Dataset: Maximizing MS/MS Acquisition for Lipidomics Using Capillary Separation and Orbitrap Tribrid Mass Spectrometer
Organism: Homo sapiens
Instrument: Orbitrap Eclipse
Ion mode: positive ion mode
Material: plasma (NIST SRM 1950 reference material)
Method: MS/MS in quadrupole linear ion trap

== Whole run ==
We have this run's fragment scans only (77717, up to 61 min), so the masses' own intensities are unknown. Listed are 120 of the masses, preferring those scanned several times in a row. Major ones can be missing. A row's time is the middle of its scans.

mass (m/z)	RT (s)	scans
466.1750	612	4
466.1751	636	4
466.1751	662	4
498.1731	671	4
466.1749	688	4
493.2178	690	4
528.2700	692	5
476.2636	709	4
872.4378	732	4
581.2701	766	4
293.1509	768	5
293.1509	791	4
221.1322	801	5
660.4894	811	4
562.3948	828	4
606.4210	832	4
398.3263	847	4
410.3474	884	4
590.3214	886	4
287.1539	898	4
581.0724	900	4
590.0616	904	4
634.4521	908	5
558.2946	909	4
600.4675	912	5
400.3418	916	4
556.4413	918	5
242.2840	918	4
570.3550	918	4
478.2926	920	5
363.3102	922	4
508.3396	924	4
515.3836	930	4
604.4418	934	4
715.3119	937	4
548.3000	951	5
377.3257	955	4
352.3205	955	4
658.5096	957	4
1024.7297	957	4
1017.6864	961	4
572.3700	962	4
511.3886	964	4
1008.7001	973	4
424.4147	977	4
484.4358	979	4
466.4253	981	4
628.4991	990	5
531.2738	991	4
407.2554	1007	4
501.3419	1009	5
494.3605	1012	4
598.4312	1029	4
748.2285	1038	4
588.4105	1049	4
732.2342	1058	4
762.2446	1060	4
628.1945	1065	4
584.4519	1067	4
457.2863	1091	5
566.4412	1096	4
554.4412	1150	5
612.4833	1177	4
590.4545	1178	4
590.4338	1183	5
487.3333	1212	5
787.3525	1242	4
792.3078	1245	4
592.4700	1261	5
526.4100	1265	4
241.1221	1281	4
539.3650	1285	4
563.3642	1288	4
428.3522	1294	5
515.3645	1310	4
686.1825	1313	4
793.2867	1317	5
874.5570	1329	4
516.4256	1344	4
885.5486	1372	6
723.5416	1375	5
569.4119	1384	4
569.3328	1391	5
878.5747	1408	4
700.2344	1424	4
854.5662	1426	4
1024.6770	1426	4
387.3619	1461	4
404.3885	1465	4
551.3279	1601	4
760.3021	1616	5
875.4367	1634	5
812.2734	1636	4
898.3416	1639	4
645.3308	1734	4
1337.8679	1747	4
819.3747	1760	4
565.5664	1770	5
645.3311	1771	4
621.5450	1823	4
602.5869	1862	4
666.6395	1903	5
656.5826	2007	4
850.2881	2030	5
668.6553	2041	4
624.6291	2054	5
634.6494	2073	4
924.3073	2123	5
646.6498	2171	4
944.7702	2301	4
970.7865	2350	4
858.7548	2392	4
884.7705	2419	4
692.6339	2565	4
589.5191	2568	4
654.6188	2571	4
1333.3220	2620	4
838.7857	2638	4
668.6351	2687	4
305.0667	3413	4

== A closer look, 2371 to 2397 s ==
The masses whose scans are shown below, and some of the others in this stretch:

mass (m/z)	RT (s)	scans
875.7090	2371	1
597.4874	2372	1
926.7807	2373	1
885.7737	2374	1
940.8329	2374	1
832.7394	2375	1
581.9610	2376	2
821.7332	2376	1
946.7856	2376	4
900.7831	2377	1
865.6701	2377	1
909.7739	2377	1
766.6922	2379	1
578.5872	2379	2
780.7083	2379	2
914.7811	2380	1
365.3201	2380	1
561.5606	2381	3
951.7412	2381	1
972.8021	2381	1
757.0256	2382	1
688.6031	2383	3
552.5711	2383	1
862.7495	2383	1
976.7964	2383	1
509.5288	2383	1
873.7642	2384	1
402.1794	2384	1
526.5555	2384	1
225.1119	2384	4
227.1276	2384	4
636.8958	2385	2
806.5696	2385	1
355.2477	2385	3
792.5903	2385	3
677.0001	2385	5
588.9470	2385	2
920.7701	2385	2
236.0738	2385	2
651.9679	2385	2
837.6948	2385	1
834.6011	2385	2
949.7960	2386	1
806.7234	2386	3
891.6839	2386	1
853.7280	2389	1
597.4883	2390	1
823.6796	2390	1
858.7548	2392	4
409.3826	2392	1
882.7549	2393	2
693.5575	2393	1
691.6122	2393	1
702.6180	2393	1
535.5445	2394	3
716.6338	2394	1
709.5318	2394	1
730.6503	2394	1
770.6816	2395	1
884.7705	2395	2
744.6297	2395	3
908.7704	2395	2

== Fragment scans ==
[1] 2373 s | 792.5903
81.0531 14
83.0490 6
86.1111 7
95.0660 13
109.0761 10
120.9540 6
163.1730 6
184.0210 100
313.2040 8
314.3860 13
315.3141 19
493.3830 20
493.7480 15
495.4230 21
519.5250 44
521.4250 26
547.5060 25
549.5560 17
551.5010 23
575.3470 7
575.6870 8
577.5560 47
Tentative composition C46H83NO7P+.

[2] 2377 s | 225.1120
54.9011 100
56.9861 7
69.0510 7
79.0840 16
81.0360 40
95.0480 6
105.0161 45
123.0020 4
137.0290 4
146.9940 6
Ion formula C12H17O4+; adduct and structure open. A better scan would help confirm this. Much of the strong signal is not assigned to this ion.

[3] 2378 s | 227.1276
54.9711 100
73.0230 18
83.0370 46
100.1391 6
Ion formula C12H19O4+; adduct and structure open. A better scan would help confirm this. Much of the strong signal is not assigned to this ion.

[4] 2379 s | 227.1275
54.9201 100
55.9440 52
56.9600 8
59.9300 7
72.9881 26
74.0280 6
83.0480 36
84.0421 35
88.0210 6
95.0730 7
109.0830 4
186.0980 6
Ion formula C12H19O4+; adduct and structure open. A better scan would help confirm this. Much of the strong signal is not assigned to this ion.

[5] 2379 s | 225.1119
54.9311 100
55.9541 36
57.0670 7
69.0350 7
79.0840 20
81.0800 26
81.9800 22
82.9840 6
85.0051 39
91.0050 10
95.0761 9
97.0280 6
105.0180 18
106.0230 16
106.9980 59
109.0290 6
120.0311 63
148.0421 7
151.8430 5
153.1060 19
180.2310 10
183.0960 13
Ion formula C12H17O4+; adduct and structure open. A better scan would help confirm this. Much of the strong signal is not assigned to this ion.

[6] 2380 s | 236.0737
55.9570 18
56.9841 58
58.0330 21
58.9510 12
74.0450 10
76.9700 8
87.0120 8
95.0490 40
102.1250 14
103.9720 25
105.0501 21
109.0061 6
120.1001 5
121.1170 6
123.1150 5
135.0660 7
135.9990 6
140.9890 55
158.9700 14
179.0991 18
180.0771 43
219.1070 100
No confident match or formula.

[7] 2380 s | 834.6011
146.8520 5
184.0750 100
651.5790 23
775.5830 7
Ion C48H85NO8P+, likely [M+H]+ of C48H84NO8P; structure open.
Annotated peaks: 184.0750 = C12H10NO+

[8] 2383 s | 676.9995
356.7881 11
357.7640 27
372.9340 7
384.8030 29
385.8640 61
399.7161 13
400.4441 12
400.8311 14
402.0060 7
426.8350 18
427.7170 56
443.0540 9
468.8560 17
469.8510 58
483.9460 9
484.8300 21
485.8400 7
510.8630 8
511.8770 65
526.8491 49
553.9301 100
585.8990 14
Likely inorganic or metal-containing ion.

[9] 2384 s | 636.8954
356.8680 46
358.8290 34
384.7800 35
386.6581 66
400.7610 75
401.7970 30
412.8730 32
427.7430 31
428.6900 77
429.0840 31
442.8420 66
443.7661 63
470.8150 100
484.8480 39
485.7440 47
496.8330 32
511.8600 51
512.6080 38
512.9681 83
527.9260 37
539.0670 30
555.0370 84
Likely inorganic or metal-containing ion.

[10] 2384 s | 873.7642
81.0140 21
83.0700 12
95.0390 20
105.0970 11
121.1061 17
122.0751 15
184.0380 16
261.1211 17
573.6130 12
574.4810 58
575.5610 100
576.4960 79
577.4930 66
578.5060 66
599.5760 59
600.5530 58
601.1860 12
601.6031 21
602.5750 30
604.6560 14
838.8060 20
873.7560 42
Tentative composition C54H101N2O6+. This ion alone may not settle the call.
Annotated peaks: 184.0380 = C11H6NO2+ | 574.4810 = C36H64NO4+ | 576.4960 = C36H66NO4+ | 577.4930 = C35H65N2O4+ | 599.5760 = C41H75O2+ | 600.5530 = C36H74NO5+ | 601.6031 = C40H77N2O+ | 602.5750 = C39H74N2O2+• | 873.7560 = C54H101N2O6+ precursor

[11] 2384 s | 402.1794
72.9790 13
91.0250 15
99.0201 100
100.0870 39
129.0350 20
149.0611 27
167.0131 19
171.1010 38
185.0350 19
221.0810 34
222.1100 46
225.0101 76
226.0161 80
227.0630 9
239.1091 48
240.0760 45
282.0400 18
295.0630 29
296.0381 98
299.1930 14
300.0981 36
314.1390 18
Unknown.

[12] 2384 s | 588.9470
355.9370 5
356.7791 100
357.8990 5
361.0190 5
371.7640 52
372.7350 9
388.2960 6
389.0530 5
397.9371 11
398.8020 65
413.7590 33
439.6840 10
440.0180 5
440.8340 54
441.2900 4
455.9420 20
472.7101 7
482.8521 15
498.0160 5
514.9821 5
Likely inorganic or metal-containing ion.

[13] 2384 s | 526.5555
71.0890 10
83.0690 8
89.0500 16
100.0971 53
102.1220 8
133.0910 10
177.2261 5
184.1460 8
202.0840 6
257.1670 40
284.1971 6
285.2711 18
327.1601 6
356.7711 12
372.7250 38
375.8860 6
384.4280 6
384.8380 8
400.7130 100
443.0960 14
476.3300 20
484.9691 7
Tentative composition C34H72NO2+. Much of the strong signal is not assigned to this ion.

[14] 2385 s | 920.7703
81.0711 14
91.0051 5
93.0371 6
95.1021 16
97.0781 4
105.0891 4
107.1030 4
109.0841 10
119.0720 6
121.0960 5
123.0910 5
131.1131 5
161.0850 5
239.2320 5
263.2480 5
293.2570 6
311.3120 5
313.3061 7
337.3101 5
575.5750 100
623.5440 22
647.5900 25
Tentative composition C59H102NO6+.
Annotated peaks: 337.3101 = C22H41O2+ | 575.5750 = C39H75O2+

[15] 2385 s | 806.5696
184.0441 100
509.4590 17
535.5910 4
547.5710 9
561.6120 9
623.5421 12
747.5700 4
Tentative composition C46H81NO8P+.

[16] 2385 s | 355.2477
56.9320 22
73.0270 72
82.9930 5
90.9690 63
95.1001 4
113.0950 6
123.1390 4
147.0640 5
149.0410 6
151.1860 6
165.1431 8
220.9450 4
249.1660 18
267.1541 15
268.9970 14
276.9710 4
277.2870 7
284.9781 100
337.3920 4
Likely siloxane background ion. A better scan would help confirm this.

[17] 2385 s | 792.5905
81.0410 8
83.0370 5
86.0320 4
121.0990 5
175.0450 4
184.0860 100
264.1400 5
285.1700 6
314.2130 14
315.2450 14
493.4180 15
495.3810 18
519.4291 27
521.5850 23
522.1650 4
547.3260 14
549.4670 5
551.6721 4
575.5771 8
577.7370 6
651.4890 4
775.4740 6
Tentatively the lipid PC 38:4 (C46H84NO8P, [M+H-H2O]+). A better scan would help confirm this.
Annotated peaks: 549.4670 = C38H61O2+

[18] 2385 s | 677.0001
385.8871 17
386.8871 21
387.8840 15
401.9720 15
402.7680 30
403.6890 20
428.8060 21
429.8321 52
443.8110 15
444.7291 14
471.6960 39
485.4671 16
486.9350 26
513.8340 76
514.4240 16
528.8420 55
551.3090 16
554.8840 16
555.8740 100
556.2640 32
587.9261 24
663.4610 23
Likely inorganic or metal-containing ion.

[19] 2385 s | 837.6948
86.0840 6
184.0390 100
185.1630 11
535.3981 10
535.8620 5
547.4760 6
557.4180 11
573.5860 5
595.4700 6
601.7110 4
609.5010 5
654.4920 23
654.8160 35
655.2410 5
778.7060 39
Tentative composition C52H94NaO6+. This ion alone may not settle the call.

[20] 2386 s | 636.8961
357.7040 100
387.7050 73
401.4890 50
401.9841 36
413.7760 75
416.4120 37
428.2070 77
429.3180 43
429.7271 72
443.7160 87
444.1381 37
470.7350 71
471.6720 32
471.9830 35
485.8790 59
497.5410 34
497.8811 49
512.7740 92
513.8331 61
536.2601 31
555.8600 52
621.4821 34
Likely inorganic or metal-containing ion.

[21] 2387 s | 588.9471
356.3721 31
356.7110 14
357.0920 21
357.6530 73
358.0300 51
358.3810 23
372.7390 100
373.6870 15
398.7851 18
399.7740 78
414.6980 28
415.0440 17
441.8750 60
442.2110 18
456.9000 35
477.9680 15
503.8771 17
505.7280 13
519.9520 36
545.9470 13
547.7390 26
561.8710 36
Likely inorganic or metal-containing ion.

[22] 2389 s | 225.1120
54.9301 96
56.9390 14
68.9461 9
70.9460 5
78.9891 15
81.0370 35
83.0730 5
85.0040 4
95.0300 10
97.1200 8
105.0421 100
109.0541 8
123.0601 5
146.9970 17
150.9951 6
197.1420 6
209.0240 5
Ion formula C12H17O4+; adduct and structure open. A better scan would help confirm this.

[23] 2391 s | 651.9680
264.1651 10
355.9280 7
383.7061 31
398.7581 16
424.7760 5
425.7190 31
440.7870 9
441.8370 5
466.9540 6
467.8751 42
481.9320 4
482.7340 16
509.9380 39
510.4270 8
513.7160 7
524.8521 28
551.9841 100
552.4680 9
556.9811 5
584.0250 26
Likely inorganic or metal-containing ion.

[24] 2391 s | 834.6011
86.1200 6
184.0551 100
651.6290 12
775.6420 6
Tentative composition C48H85NO8P+. A better scan would help confirm this. Much of the strong signal is not assigned to this ion.

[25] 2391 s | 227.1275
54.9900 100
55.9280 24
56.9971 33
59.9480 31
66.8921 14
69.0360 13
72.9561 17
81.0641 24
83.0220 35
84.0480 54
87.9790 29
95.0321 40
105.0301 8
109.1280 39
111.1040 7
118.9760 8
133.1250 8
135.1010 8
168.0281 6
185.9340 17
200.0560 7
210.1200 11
Ion formula C12H19O4+; adduct and structure open. A better scan would help confirm this. Much of the strong signal is not assigned to this ion.

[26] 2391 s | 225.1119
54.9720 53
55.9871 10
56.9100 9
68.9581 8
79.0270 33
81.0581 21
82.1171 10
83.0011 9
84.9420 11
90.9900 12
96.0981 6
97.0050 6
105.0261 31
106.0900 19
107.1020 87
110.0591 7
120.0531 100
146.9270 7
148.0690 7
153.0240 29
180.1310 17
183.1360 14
Ion formula C12H17O4+; adduct and structure open. A better scan would help confirm this. Much of the strong signal is not assigned to this ion.

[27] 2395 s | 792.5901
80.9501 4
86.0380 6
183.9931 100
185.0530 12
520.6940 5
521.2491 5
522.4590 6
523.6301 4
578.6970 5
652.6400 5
Tentative composition C46H83NO7P+.

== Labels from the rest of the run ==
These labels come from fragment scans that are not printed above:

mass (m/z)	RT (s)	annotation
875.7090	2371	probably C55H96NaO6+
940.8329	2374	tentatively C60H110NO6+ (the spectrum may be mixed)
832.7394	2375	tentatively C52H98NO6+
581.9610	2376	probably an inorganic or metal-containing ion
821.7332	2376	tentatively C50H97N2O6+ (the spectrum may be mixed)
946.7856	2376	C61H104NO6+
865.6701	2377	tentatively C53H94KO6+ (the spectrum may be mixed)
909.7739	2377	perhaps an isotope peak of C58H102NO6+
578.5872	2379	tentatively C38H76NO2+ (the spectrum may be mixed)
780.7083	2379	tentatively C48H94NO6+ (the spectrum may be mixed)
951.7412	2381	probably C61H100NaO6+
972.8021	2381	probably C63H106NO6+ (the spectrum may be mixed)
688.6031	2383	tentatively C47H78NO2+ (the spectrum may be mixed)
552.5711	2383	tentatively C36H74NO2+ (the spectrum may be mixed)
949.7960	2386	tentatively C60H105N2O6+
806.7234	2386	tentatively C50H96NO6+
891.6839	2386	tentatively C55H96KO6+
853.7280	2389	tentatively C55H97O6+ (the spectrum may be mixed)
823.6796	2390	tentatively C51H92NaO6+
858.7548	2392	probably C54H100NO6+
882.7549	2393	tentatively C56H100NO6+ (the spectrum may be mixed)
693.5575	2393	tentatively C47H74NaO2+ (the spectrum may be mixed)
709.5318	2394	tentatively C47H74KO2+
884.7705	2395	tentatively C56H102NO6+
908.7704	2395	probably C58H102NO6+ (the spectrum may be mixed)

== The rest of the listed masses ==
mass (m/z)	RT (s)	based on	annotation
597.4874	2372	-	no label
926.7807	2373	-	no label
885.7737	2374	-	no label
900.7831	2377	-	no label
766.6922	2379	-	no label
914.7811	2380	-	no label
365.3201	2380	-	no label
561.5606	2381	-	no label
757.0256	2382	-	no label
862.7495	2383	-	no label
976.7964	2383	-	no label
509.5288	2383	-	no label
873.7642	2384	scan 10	tentatively C54H101N2O6+
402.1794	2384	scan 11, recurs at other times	no label (perhaps background, or a peak's tail)
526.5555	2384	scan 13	tentatively C34H72NO2+ (the spectrum may be mixed)
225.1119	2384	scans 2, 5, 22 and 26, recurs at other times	probably C12H17O4+ (the spectrum may be mixed) (perhaps background, or a peak's tail)
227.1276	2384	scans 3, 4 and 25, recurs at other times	probably C12H19O4+ (the spectrum may be mixed) (perhaps background, or a peak's tail)
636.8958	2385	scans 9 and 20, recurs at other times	probably an inorganic or metal-containing ion (perhaps background, or a peak's tail)
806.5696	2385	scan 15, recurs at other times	tentatively C46H81NO8P+ (perhaps background, or a peak's tail)
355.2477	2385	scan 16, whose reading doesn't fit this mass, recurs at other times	no label (perhaps background, or a peak's tail)
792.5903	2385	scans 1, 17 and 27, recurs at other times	tentatively PC 38:4, C46H84NO8P [M+H-H2O]+ (perhaps background, or a peak's tail)
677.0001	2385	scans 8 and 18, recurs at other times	probably an inorganic or metal-containing ion (perhaps background, or a peak's tail)
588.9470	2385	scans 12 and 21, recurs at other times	probably an inorganic or metal-containing ion (perhaps background, or a peak's tail)
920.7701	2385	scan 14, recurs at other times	tentatively C59H102NO6+ (perhaps background, or a peak's tail)
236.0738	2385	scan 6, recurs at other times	no label (perhaps background, or a peak's tail)
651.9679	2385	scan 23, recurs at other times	probably an inorganic or metal-containing ion (perhaps background, or a peak's tail)
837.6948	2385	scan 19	tentatively C52H94NaO6+
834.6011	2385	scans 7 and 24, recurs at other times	probably C48H84NO8P [M+H]+ (perhaps background, or a peak's tail)
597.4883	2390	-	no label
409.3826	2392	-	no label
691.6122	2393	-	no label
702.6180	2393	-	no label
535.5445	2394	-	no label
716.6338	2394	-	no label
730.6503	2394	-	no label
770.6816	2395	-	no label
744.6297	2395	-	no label